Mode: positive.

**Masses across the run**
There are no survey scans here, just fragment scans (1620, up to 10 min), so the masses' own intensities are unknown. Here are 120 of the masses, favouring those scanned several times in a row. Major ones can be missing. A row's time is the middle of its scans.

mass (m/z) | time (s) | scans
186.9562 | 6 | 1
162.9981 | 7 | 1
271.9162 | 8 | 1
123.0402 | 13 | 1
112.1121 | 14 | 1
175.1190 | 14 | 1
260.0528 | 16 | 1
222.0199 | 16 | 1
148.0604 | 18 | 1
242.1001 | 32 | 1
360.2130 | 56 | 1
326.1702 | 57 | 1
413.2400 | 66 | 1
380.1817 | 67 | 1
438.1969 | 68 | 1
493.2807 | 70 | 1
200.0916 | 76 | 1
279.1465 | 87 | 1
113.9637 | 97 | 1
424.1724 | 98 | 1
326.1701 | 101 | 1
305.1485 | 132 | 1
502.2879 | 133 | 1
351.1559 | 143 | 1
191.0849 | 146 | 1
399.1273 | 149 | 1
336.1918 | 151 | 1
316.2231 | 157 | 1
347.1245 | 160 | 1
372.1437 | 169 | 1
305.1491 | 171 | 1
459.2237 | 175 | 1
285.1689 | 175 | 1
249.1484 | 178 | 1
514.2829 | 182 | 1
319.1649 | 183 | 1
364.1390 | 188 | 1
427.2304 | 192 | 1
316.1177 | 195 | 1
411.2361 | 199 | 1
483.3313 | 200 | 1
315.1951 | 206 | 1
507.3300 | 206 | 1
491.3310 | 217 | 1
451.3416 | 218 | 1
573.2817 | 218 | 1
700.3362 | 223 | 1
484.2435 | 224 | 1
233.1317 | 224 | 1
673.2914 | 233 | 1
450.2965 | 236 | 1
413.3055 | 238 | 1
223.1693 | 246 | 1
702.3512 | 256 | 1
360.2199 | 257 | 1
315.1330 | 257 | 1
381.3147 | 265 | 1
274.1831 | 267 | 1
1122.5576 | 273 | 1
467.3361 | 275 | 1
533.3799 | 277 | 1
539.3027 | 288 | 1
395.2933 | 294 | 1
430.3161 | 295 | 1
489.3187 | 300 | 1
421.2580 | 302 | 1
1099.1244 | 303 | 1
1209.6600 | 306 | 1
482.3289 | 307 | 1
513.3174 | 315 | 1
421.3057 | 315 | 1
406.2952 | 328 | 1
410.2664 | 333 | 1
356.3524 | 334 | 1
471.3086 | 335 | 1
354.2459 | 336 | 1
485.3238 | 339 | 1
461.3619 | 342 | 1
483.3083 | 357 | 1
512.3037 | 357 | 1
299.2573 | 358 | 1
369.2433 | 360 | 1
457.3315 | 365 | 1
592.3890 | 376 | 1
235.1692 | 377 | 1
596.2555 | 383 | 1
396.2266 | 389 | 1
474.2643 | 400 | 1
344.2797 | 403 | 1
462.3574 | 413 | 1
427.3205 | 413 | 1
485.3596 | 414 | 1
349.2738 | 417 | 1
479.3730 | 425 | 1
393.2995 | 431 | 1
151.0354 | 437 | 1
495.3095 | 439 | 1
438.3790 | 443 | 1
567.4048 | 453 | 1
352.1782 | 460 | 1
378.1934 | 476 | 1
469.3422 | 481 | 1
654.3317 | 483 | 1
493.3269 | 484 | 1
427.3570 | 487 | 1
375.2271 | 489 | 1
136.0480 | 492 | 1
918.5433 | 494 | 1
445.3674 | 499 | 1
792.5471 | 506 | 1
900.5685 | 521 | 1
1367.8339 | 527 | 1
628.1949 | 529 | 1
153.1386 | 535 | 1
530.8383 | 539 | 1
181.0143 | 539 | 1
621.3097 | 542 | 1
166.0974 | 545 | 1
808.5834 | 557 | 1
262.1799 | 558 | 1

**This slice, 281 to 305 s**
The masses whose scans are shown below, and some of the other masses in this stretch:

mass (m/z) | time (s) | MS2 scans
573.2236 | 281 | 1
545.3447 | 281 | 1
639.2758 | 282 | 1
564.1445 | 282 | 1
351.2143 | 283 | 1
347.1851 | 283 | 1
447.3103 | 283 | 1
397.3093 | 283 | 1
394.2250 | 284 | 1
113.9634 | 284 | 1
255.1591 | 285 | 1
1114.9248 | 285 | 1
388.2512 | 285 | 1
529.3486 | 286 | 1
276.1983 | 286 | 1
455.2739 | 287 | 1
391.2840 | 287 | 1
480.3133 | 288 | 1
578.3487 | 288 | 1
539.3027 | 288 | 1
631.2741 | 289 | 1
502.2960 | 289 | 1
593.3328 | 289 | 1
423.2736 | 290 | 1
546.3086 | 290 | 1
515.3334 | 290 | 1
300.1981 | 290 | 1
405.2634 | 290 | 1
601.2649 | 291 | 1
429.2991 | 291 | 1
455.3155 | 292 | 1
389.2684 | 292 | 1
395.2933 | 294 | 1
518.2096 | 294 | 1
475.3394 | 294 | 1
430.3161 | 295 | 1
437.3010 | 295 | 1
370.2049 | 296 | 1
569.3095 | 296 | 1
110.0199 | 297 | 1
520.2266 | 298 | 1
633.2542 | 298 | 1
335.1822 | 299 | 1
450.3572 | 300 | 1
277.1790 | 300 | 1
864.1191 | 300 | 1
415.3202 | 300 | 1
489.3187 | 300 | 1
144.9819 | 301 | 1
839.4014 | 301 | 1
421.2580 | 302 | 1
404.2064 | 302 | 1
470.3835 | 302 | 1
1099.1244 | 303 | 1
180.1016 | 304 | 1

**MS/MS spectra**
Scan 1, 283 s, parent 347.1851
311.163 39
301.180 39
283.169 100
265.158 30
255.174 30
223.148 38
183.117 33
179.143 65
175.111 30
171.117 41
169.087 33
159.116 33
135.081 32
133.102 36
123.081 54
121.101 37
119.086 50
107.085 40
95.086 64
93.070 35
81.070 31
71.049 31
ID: Composition C20H27O5+; not identified further. Confidence 1.00.
Fragment ions:
  m/z 71.049 C4H7O+
  m/z 81.070 C6H9+
  m/z 93.070 C7H9+
  m/z 95.086 C7H11+
  m/z 107.085 C8H11+
  m/z 119.086 C9H11+
  m/z 121.101 C9H13+
  m/z 123.081 C8H11O+
  m/z 133.102 C10H13+
  m/z 135.081 C9H11O+
  m/z 159.116 C12H15+
  m/z 169.087 C9H13O3+
  m/z 171.117 C13H15+
  m/z 175.111 C12H15O+
  m/z 179.143 C12H19O+
  m/z 183.117 C14H15+
  m/z 223.148 C17H19+
  m/z 255.174 C18H23O+
  m/z 265.158 C19H21O+
  m/z 283.169 C19H23O2+
  m/z 301.180 C19H25O3+
  m/z 311.163 C20H23O3+

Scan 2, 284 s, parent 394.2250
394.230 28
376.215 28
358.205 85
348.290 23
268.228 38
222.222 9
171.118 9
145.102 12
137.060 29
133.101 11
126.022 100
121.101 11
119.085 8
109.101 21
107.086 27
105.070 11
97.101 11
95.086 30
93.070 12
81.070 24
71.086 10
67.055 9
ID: Ion C18H36NO6S+, likely [M+H]+ of C18H35NO6S; structure open. Confidence 0.95.
Chance of each structure for C18H35NO6S [M+H]+:
  O=C(O)CCCCCCCCCCCCCCC(=O)NCCS(=O)(=O)O (in silico): 0.19
  something else: 0.81
Fragment ions:
  m/z 67.055 C5H7+
  m/z 71.086 C5H11+
  m/z 81.070 C6H9+
  m/z 93.070 C7H9+
  m/z 95.086 C7H11+
  m/z 97.101 C7H13+
  m/z 105.070 C8H9+
  m/z 107.086 C8H11+
  m/z 109.101 C8H13+
  m/z 119.085 C9H11+
  m/z 121.101 C9H13+
  m/z 126.022 C2H8NO3S+
  m/z 133.101 C10H13+
  m/z 137.060 C8H9O2+
  m/z 145.102 C11H13+
  m/z 171.118 C13H15+
  m/z 222.222 C15H28N+
  m/z 268.228 C16H30NO2+
  m/z 358.205 C18H32NO4S+
  m/z 376.215 C18H34NO5S+
  m/z 394.230 precursor

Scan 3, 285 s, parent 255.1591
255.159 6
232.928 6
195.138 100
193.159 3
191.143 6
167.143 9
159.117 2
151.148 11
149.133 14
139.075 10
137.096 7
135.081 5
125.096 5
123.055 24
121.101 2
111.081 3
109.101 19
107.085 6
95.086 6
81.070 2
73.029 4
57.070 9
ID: Composition C14H23O4+; not identified further. Confidence 0.99.
Fragment ions:
  m/z 57.070 C4H9+
  m/z 73.029 C3H5O2+
  m/z 95.086 C7H11+
  m/z 107.085 C8H11+
  m/z 109.101 C8H13+
  m/z 125.096 C8H13O+
  m/z 135.081 C9H11O+
  m/z 137.096 C9H13O+
  m/z 139.075 C8H11O2+
  m/z 149.133 C11H17+
  m/z 151.148 C11H19+
  m/z 167.143 C11H19O+
  m/z 191.143 C13H19O+
  m/z 195.138 C12H19O2+
  m/z 255.159 precursor

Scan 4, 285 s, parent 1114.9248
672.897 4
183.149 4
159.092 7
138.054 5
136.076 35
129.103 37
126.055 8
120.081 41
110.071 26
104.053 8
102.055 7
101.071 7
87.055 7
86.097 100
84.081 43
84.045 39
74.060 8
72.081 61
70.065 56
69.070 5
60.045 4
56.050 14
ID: By mass alone: 159.092 C10H11N2+, 129.103 C6H13N2O+, 126.055 C6H8NO2+, 120.081 C8H10N+, 110.071 C5H8N3+, 102.055 C4H8NO2+, 101.071 C4H9N2O+, 87.055 C3H7N2O+, 86.097 C5H12N+, 84.081 C5H10N+, 84.045 C4H6NO+, 74.060 C3H8NO+, 72.081 C4H10N+, 70.065 C4H8N+, 56.050 C3H6N+. Possible markers: 120.081 (phenylalanine immonium), 110.071 (histidine immonium), 86.097 (leucine or isoleucine immonium).

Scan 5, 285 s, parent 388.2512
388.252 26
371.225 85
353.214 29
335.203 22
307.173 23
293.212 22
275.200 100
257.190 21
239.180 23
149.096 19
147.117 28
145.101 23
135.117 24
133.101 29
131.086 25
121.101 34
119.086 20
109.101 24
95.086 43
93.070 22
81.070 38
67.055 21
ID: Tentative composition C20H38NO4S+. Confidence 0.79.
Fragment ions:
  m/z 67.055 C5H7+
  m/z 81.070 C6H9+
  m/z 93.070 C7H9+
  m/z 95.086 C7H11+
  m/z 109.101 C8H13+
  m/z 119.086 C9H11+
  m/z 121.101 C9H13+
  m/z 131.086 C10H11+
  m/z 133.101 C10H13+
  m/z 135.117 C10H15+
  m/z 145.101 C11H13+
  m/z 147.117 C11H15+
  m/z 149.096 C10H13O+
  m/z 239.180 C18H23+
  m/z 257.190 C18H25O+
  m/z 275.200 C18H27O2+
  m/z 293.212 C18H29O3+
  m/z 307.173 C18H27O2S+
  m/z 335.203 C20H31O2S+
  m/z 353.214 C20H33O3S+
  m/z 371.225 C20H35O4S+
  m/z 388.252 precursor

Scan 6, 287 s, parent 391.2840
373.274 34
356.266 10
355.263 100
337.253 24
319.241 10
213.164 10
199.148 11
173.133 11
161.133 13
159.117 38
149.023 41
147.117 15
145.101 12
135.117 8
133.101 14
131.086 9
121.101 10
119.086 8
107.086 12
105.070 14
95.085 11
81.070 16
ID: Composition C24H39O4+; not identified further. Confidence 1.00. Likely class: Steroids and steroid derivatives.
Fragment ions:
  m/z 81.070 C6H9+
  m/z 95.085 C7H11+
  m/z 105.070 C8H9+
  m/z 107.086 C8H11+
  m/z 119.086 C9H11+
  m/z 121.101 C9H13+
  m/z 131.086 C10H11+
  m/z 133.101 C10H13+
  m/z 135.117 C10H15+
  m/z 145.101 C11H13+
  m/z 147.117 C11H15+
  m/z 149.023 C8H5O3+
  m/z 159.117 C12H15+
  m/z 161.133 C12H17+
  m/z 173.133 C13H17+
  m/z 199.148 C15H19+
  m/z 213.164 C16H21+
  m/z 319.241 C24H31+
  m/z 337.253 C24H33O+
  m/z 355.263 C24H35O2+
  m/z 373.274 C24H37O3+

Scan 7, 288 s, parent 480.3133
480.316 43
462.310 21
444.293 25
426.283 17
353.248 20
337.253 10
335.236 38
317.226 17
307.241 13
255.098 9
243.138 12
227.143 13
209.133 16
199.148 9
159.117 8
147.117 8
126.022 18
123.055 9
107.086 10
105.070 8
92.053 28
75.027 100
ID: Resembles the [M+H]+ spectrum of a known compound (CSCCNC1CCC2(C)C(C1)CC(O)C1C2CC(O)C2(C)C(C(C)CCC(=O)O)CCC12, m/z 482.3299); the precursor differs by -H2. (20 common, 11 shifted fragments) Ion C27H46NO4S+, neutral C27H45NO4S. Treat the relationship as a lead only.
Fragment ions:
  m/z 75.027 C3H7S+
  m/z 92.053 C3H10NS+
  m/z 105.070 C8H9+
  m/z 107.086 C8H11+
  m/z 147.117 C11H15+
  m/z 159.117 C12H15+
  m/z 199.148 C15H19+
  m/z 209.133 C16H17+
  m/z 227.143 C16H19O+
  m/z 243.138 C16H19O2+
  m/z 317.226 C24H29+
  m/z 335.236 C24H31O+
  m/z 337.253 C24H33O+
  m/z 353.248 C24H33O2+
  m/z 444.293 C27H42NO2S+
  m/z 480.316 precursor

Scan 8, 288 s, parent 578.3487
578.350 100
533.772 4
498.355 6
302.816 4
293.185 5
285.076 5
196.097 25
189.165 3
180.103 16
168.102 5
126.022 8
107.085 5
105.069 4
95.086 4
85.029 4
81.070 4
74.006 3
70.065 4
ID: By mass alone: 107.085 C8H11+, 105.069 C8H9+, 95.086 C7H11+, 85.029 C4H5O2+, 81.070 C6H9+, 70.065 C4H8N+.

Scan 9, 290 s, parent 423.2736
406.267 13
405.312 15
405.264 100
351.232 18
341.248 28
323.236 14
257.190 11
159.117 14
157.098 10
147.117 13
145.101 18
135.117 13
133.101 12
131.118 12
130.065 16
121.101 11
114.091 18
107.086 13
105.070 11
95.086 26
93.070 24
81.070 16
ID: Ion C24H39O6+, likely [M+H]+ of C24H38O6; structure open. Confidence 0.93.
Fragment ions:
  m/z 81.070 C6H9+
  m/z 93.070 C7H9+
  m/z 95.086 C7H11+
  m/z 105.070 C8H9+
  m/z 107.086 C8H11+
  m/z 121.101 C9H13+
  m/z 133.101 C10H13+
  m/z 135.117 C10H15+
  m/z 145.101 C11H13+
  m/z 147.117 C11H15+
  m/z 159.117 C12H15+
  m/z 257.190 C18H25O+
  m/z 323.236 C23H31O+
  m/z 341.248 C23H33O2+
  m/z 351.232 C24H31O2+
  m/z 405.264 C24H37O5+

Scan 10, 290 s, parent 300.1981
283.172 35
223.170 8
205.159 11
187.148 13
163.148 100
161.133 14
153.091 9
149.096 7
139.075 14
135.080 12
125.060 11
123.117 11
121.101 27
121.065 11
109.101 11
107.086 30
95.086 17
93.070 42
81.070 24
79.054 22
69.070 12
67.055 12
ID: Composition C16H30NO2S+; not identified further. Confidence 0.93.
Fragment ions:
  m/z 67.055 C5H7+
  m/z 69.070 C5H9+
  m/z 79.054 C6H7+
  m/z 81.070 C6H9+
  m/z 93.070 C7H9+
  m/z 95.086 C7H11+
  m/z 107.086 C8H11+
  m/z 109.101 C8H13+
  m/z 121.065 C8H9O+
  m/z 121.101 C9H13+
  m/z 123.117 C9H15+
  m/z 125.060 C7H9O2+
  m/z 135.080 C9H11O+
  m/z 139.075 C8H11O2+
  m/z 149.096 C10H13O+
  m/z 153.091 C9H13O2+
  m/z 161.133 C12H17+
  m/z 163.148 C12H19+
  m/z 187.148 C14H19+
  m/z 205.159 C14H21O+
  m/z 223.170 C14H23O2+
  m/z 283.172 C16H27O2S+

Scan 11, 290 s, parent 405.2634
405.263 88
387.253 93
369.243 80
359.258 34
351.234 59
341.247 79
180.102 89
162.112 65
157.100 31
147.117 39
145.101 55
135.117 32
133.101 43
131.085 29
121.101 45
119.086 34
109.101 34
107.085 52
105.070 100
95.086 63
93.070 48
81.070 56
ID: Appears at about the same time as scan 9, and together they fit one molecule, C24H38O6, as [M+H]+ there and [M+H-H2O]+ here. That would make the ion C24H37O5+.
Chance of each structure for C24H36O5 [M+H]+:
  3alpha,11-Dihydroxy-12-oxo-5beta-chol-9(11)-en-24-oic Acid, CC(CCC(=O)O)C1CCC2C3CCC4CC(O)CCC4(C)C3=C(O)C(=O)C12C: 0.06
  2beta,3beta-Dihydroxy-6-oxo-5alpha-chol-7-en-24-oic acid, CC(CCC(=O)O)C1CCC2C3=CC(=O)C4CC(O)C(O)CC4(C)C3CCC21C: 0.04
  something else: 0.90
Fragment ions:
  m/z 81.070 C6H9+
  m/z 93.070 C7H9+
  m/z 95.086 C7H11+
  m/z 105.070 C8H9+
  m/z 107.085 C8H11+
  m/z 109.101 C8H13+
  m/z 119.086 C9H11+
  m/z 121.101 C9H13+
  m/z 131.085 C10H11+
  m/z 133.101 C10H13+
  m/z 135.117 C10H15+
  m/z 145.101 C11H13+
  m/z 147.117 C11H15+
  m/z 157.100 C12H13+
  m/z 341.247 C23H33O2+
  m/z 351.234 C24H31O2+
  m/z 359.258 C23H35O3+
  m/z 369.243 C24H33O3+
  m/z 387.253 C24H35O4+
  m/z 405.263 precursor

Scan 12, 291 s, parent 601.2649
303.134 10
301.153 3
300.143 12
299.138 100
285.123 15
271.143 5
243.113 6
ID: Composition C33H37N4O7+; not identified further. Confidence 0.95. Likely class: Tetrapyrroles and derivatives.
Fragment ions:
  m/z 243.113 C14H15N2O2+
  m/z 271.143 C16H19N2O2+
  m/z 285.123 C16H17N2O3+
  m/z 299.138 C17H19N2O3+
  m/z 303.134 C16H19N2O4+

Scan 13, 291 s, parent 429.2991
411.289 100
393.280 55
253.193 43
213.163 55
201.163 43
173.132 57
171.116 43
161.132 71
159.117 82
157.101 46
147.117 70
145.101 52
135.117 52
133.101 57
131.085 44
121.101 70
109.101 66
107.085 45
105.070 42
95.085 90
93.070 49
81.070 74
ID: Composition C27H41O4+; not identified further. Confidence 1.00.
Fragment ions:
  m/z 81.070 C6H9+
  m/z 93.070 C7H9+
  m/z 95.085 C7H11+
  m/z 105.070 C8H9+
  m/z 107.085 C8H11+
  m/z 109.101 C8H13+
  m/z 121.101 C9H13+
  m/z 131.085 C10H11+
  m/z 133.101 C10H13+
  m/z 135.117 C10H15+
  m/z 145.101 C11H13+
  m/z 147.117 C11H15+
  m/z 157.101 C12H13+
  m/z 159.117 C12H15+
  m/z 161.132 C12H17+
  m/z 171.116 C13H15+
  m/z 173.132 C13H17+
  m/z 201.163 C15H21+
  m/z 213.163 C16H21+
  m/z 393.280 C27H37O2+
  m/z 411.289 C27H39O3+

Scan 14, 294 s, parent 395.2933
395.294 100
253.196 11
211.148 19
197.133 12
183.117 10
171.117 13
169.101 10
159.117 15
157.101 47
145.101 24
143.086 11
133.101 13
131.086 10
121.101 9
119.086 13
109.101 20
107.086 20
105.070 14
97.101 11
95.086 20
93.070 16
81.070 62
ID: Composition C27H39O2+; not identified further. Confidence 1.00.
Fragment ions:
  m/z 81.070 C6H9+
  m/z 93.070 C7H9+
  m/z 95.086 C7H11+
  m/z 97.101 C7H13+
  m/z 105.070 C8H9+
  m/z 107.086 C8H11+
  m/z 109.101 C8H13+
  m/z 119.086 C9H11+
  m/z 121.101 C9H13+
  m/z 131.086 C10H11+
  m/z 133.101 C10H13+
  m/z 143.086 C11H11+
  m/z 145.101 C11H13+
  m/z 157.101 C12H13+
  m/z 159.117 C12H15+
  m/z 169.101 C13H13+
  m/z 171.117 C13H15+
  m/z 183.117 C14H15+
  m/z 197.133 C15H17+
  m/z 211.148 C16H19+
  m/z 253.196 C19H25+
  m/z 395.294 precursor

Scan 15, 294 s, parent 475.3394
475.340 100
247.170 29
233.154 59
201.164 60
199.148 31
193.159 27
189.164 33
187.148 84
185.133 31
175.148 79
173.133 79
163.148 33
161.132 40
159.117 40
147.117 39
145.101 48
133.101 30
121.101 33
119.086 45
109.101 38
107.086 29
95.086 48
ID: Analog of ilexgeninA (CC1CCC2(C(=O)O)CCC3(C)C(=CCC4C5(C)CCC(O)C(C)(C(=O)O)C5CCC43C)C2C1(C)O); mass difference -27.9949, -CO. 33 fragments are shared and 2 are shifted. Ion C29H47O5+, neutral C29H46O5. The formula is firmer than the structure.
Fragment ions:
  m/z 95.086 C7H11+
  m/z 107.086 C8H11+
  m/z 109.101 C8H13+
  m/z 119.086 C9H11+
  m/z 121.101 C9H13+
  m/z 133.101 C10H13+
  m/z 145.101 C11H13+
  m/z 147.117 C11H15+
  m/z 159.117 C12H15+
  m/z 161.132 C12H17+
  m/z 163.148 C12H19+
  m/z 173.133 C13H17+
  m/z 175.148 C13H19+
  m/z 185.133 C14H17+
  m/z 187.148 C14H19+
  m/z 189.164 C14H21+
  m/z 193.159 C13H21O+
  m/z 199.148 C15H19+
  m/z 201.164 C15H21+
  m/z 247.170 C16H23O2+
  m/z 475.340 precursor

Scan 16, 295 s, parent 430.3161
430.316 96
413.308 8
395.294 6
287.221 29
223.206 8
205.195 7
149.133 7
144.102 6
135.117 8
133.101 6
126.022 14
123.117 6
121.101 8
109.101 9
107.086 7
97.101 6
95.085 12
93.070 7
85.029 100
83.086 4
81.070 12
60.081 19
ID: acylcarnitine; CAR 16:1;O2; C23H43NO6; [M+H]+.
Fragment ions:
  m/z 60.081 C3H10N+
  m/z 81.070 C6H9+
  m/z 83.086 C6H11+
  m/z 85.029 C4H5O2+
  m/z 93.070 C7H9+
  m/z 95.085 C7H11+
  m/z 97.101 C7H13+
  m/z 107.086 C8H11+
  m/z 109.101 C8H13+
  m/z 121.101 C9H13+
  m/z 123.117 C9H15+
  m/z 133.101 C10H13+
  m/z 135.117 C10H15+
  m/z 144.102 C7H14NO2+
  m/z 149.133 C11H17+
  m/z 205.195 C15H25+
  m/z 223.206 C15H27O+
  m/z 287.221 C16H31O4+
  m/z 430.316 precursor

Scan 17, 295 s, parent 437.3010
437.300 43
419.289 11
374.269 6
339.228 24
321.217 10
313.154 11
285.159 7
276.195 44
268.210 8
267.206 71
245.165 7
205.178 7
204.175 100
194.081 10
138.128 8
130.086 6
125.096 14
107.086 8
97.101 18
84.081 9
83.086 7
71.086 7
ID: Tentative composition C24H41N2O5+. Confidence 0.64.
Fragment ions:
  m/z 71.086 C5H11+
  m/z 83.086 C6H11+
  m/z 84.081 C5H10N+
  m/z 97.101 C7H13+
  m/z 107.086 C8H11+
  m/z 125.096 C8H13O+
  m/z 130.086 C6H12NO2+
  m/z 138.128 C9H16N+
  m/z 194.081 C10H12NO3+
  m/z 204.175 C14H22N+
  m/z 245.165 C15H21N2O+
  m/z 267.206 C15H27N2O2+
  m/z 276.195 C17H26NO2+
  m/z 321.217 C18H29N2O3+
  m/z 339.228 C18H31N2O4+
  m/z 374.269 C23H36NO3+
  m/z 419.289 C24H39N2O4+
  m/z 437.300 precursor

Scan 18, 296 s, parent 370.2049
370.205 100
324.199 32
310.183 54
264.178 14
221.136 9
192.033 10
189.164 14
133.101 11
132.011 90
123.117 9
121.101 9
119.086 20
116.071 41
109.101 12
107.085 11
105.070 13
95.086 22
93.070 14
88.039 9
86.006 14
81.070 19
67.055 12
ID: Ion C19H32NO4S+, likely [M+H]+ of C19H31NO4S; structure open. Confidence 0.88.
Fragment ions:
  m/z 67.055 C5H7+
  m/z 81.070 C6H9+
  m/z 86.006 C3H4NS+
  m/z 88.039 C3H6NO2+
  m/z 93.070 C7H9+
  m/z 95.086 C7H11+
  m/z 105.070 C8H9+
  m/z 107.085 C8H11+
  m/z 109.101 C8H13+
  m/z 116.071 C5H10NO2+
  m/z 119.086 C9H11+
  m/z 121.101 C9H13+
  m/z 123.117 C9H15+
  m/z 132.011 C4H6NO2S+
  m/z 133.101 C10H13+
  m/z 189.164 C14H21+
  m/z 192.033 C6H10NO4S+
  m/z 264.178 C16H26NS+
  m/z 310.183 C17H28NO2S+
  m/z 324.199 C18H30NO2S+
  m/z 370.205 precursor

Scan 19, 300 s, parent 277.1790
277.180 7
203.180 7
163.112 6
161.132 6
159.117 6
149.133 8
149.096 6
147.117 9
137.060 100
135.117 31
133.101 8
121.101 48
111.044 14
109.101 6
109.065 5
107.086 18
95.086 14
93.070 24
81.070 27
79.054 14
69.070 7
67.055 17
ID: Composition C17H25O3+; not identified further. Confidence 1.00.
Chance of each structure for C17H24O3 [M+H]+:
  shogaol, CCCCCC=CC(=O)CCc1ccc(O)c(OC)c1: 0.31
  something else: 0.69
Fragment ions:
  m/z 67.055 C5H7+
  m/z 69.070 C5H9+
  m/z 79.054 C6H7+
  m/z 81.070 C6H9+
  m/z 93.070 C7H9+
  m/z 95.086 C7H11+
  m/z 107.086 C8H11+
  m/z 109.065 C7H9O+
  m/z 109.101 C8H13+
  m/z 111.044 C6H7O2+
  m/z 121.101 C9H13+
  m/z 133.101 C10H13+
  m/z 135.117 C10H15+
  m/z 137.060 C8H9O2+
  m/z 147.117 C11H15+
  m/z 149.096 C10H13O+
  m/z 149.133 C11H17+
  m/z 159.117 C12H15+
  m/z 161.132 C12H17+
  m/z 163.112 C11H15O+
  m/z 203.180 C15H23+
  m/z 277.180 precursor

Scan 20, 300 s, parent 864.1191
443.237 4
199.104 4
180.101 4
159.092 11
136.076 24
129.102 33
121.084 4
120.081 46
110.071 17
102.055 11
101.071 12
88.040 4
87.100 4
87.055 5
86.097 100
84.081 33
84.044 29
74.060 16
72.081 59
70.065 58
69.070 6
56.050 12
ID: By mass alone: 159.092 C10H11N2+, 136.076 C8H10NO+, 129.102 C6H13N2O+, 120.081 C8H10N+, 110.071 C5H8N3+, 102.055 C4H8NO2+, 101.071 C4H9N2O+, 86.097 C5H12N+, 84.081 C5H10N+, 84.044 C4H6NO+, 74.060 C3H8NO+, 72.081 C4H10N+, 70.065 C4H8N+, 69.070 C5H9+, 56.050 C3H6N+. Possible markers: 136.076 (tyrosine immonium), 120.081 (phenylalanine immonium), 110.071 (histidine immonium).

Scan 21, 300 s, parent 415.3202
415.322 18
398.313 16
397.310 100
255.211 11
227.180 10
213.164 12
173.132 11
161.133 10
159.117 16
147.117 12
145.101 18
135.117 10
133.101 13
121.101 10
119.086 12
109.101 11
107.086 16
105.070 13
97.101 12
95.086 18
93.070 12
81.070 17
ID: Composition C27H43O3+; not identified further. Confidence 1.00.
Fragment ions:
  m/z 81.070 C6H9+
  m/z 93.070 C7H9+
  m/z 95.086 C7H11+
  m/z 97.101 C7H13+
  m/z 105.070 C8H9+
  m/z 107.086 C8H11+
  m/z 109.101 C8H13+
  m/z 119.086 C9H11+
  m/z 121.101 C9H13+
  m/z 133.101 C10H13+
  m/z 135.117 C10H15+
  m/z 145.101 C11H13+
  m/z 147.117 C11H15+
  m/z 159.117 C12H15+
  m/z 161.133 C12H17+
  m/z 173.132 C13H17+
  m/z 213.164 C16H21+
  m/z 227.180 C17H23+
  m/z 255.211 C19H27+
  m/z 397.310 C27H41O2+
  m/z 415.322 precursor

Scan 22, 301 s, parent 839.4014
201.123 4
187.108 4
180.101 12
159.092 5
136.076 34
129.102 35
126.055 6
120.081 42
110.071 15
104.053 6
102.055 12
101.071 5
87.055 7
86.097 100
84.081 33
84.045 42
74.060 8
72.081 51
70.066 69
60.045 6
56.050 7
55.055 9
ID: By mass alone: 159.092 C10H11N2+, 136.076 C8H10NO+, 129.102 C6H13N2O+, 126.055 C6H8NO2+, 120.081 C8H10N+, 110.071 C5H8N3+, 102.055 C4H8NO2+, 101.071 C4H9N2O+, 87.055 C3H7N2O+, 86.097 C5H12N+, 84.081 C5H10N+, 84.045 C4H6NO+, 74.060 C3H8NO+, 72.081 C4H10N+, 70.066 C4H8N+, 60.045 C2H6NO+, 56.050 C3H6N+, 55.055 C4H7+. Possible markers: 136.076 (tyrosine immonium), 120.081 (phenylalanine immonium), 86.097 (leucine or isoleucine immonium).

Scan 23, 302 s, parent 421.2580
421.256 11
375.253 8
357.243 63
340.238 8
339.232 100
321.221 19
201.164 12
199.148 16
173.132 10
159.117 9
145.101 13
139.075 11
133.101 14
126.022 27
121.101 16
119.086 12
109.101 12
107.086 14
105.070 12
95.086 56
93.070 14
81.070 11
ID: Composition C24H37O6+; not identified further. Confidence 1.00. Likely class: Steroids and steroid derivatives.
Fragment ions:
  m/z 81.070 C6H9+
  m/z 93.070 C7H9+
  m/z 95.086 C7H11+
  m/z 105.070 C8H9+
  m/z 107.086 C8H11+
  m/z 109.101 C8H13+
  m/z 119.086 C9H11+
  m/z 121.101 C9H13+
  m/z 133.101 C10H13+
  m/z 139.075 C8H11O2+
  m/z 145.101 C11H13+
  m/z 159.117 C12H15+
  m/z 173.132 C13H17+
  m/z 199.148 C15H19+
  m/z 201.164 C15H21+
  m/z 321.221 C23H29O+
  m/z 339.232 C23H31O2+
  m/z 357.243 C23H33O3+
  m/z 375.253 C23H35O4+
  m/z 421.256 precursor

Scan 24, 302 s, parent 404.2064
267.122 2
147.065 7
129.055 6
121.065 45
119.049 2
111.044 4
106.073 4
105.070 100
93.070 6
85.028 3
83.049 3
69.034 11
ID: Ion C22H30NO6+, likely [M+NH4]+ of C22H26O6; structure open. Confidence 0.98.
Chance of each structure for C22H26O6 [M+NH4]+:
  Cc1ccc(C2OC3COC(c4ccc(C)cc4)OC3C(C(O)CO)O2)cc1: 0.47
  Cc1ccc(C2OCC(C(O)C(O)C3COC(c4ccc(C)cc4)O3)O2)cc1: 0.09
  Cc1ccccc1C1OC2COC(c3ccccc3C)OC2C(C(O)CO)O1: 0.04
  Cc1ccc(C2OCC(C3OC(c4ccc(C)cc4)OC3C(O)CO)O2)cc1: 0.03
  something else: 0.37
Fragment ions:
  m/z 69.034 C4H5O+
  m/z 93.070 C7H9+
  m/z 105.070 C8H9+
  m/z 121.065 C8H9O+
  m/z 129.055 C6H9O3+
  m/z 147.065 C6H11O4+

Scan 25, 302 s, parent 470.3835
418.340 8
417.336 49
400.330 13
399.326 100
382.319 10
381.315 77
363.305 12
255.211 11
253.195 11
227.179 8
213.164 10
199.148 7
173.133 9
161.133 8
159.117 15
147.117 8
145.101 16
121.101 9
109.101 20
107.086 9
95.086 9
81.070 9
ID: Ion C27H52NO5+, likely [M+NH4]+ of C27H48O5; structure open. Confidence 0.98.
Chance of each structure for C27H48O5 [M+NH4]+:
  5beta-Bufol, CC(CCCC(C)(O)CO)C1CCC2C3C(O)CC4CC(O)CCC4(C)C3CC(O)C12C: 0.09
  5alpha-cholestan-3beta,6alpha,8beta,15alpha,24S-triol, CC(C)C(O)CCC(C)C1CC(O)C2C1(C)CCC1C3(C)CCC(O)CC3C(O)CC12O: 0.06
  something else: 0.85
Fragment ions:
  m/z 81.070 C6H9+
  m/z 95.086 C7H11+
  m/z 107.086 C8H11+
  m/z 109.101 C8H13+
  m/z 121.101 C9H13+
  m/z 145.101 C11H13+
  m/z 147.117 C11H15+
  m/z 159.117 C12H15+
  m/z 161.133 C12H17+
  m/z 173.133 C13H17+
  m/z 199.148 C15H19+
  m/z 213.164 C16H21+
  m/z 227.179 C17H23+
  m/z 253.195 C19H25+
  m/z 255.211 C19H27+
  m/z 381.315 C27H41O+
  m/z 399.326 C27H43O2+
  m/z 417.336 C27H45O3+

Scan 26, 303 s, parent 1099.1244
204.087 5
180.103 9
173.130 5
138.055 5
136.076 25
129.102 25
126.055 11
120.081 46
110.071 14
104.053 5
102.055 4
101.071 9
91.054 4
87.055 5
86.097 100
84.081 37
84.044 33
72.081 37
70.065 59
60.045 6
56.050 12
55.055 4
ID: By mass alone: 138.055 C7H8NO2+, 136.076 C8H10NO+, 126.055 C6H8NO2+, 120.081 C8H10N+, 110.071 C5H8N3+, 101.071 C4H9N2O+, 86.097 C5H12N+, 84.081 C5H10N+, 84.044 C4H6NO+, 72.081 C4H10N+, 70.065 C4H8N+, 60.045 C2H6NO+, 56.050 C3H6N+. Possible markers: 136.076 (tyrosine immonium), 120.081 (phenylalanine immonium), 86.097 (leucine or isoleucine immonium).

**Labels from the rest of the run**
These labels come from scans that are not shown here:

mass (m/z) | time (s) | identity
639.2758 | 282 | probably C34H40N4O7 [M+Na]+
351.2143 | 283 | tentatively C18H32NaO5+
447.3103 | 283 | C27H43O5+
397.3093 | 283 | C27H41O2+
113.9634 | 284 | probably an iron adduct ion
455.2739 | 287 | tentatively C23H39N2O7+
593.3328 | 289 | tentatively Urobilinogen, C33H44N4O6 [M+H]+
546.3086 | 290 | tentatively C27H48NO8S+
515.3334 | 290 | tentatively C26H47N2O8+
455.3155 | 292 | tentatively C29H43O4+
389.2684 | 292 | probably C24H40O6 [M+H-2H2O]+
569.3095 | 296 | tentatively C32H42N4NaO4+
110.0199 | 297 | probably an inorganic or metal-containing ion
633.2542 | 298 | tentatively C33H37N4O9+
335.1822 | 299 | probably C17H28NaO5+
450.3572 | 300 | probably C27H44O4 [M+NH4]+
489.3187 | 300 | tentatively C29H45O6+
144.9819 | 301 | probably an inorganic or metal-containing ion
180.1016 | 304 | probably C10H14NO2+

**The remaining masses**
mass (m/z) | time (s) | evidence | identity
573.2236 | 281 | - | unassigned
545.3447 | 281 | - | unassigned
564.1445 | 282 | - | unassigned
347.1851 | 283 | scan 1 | C20H27O5+
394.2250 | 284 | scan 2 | probably C18H35NO6S [M+H]+
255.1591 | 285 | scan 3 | C14H23O4+
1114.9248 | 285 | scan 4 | unassigned
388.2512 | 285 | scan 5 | tentatively C20H38NO4S+
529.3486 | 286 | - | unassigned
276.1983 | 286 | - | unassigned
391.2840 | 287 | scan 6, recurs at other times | C24H39O4+ (perhaps background, or a peak's tail)
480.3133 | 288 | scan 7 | probably C27H45NO4S [M+H]+
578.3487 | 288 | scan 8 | unassigned
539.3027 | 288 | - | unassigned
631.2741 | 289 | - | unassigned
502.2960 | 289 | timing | probably [M+Na]+ of the molecule that gives 480.3133 (C27H45NO4S)
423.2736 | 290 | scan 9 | probably C24H38O6 [M+H]+
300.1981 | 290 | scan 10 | C16H30NO2S+
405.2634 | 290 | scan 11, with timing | probably [M+H-H2O]+ of the molecule that gives 423.2736 (C24H38O6)
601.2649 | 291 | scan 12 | C33H37N4O7+
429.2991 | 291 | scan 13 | C27H41O4+
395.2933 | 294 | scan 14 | C27H39O2+
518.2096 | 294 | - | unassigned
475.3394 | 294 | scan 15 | C29H47O5+
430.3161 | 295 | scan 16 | CAR 16:1;O2, C23H43NO6 [M+H]+
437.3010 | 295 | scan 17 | tentatively C24H41N2O5+
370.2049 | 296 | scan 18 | probably C19H31NO4S [M+H]+
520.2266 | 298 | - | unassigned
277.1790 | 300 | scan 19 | C17H25O3+
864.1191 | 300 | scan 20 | unassigned
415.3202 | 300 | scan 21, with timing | probably [M+H-H2O]+ of the molecule that gives 450.3572 (C27H44O4)
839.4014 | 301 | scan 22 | unassigned
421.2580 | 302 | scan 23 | C24H37O6+
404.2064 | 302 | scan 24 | probably C22H26O6 [M+NH4]+
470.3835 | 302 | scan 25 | probably C27H48O5 [M+NH4]+
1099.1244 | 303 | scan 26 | unassigned

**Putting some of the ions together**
- At 288 s, 2 masses probably come from one molecule, C27H45NO4S: 480.3133 [M+H]+ and 502.2960 [M+Na]+.
- At 290 s, 2 masses probably come from one molecule, C24H38O6: 423.2736 [M+H]+ and 405.2634 [M+H-H2O]+.
- At 300 s, 2 masses probably come from one molecule, C27H44O4: 450.3572 [M+NH4]+ and 415.3202 [M+H-H2O]+.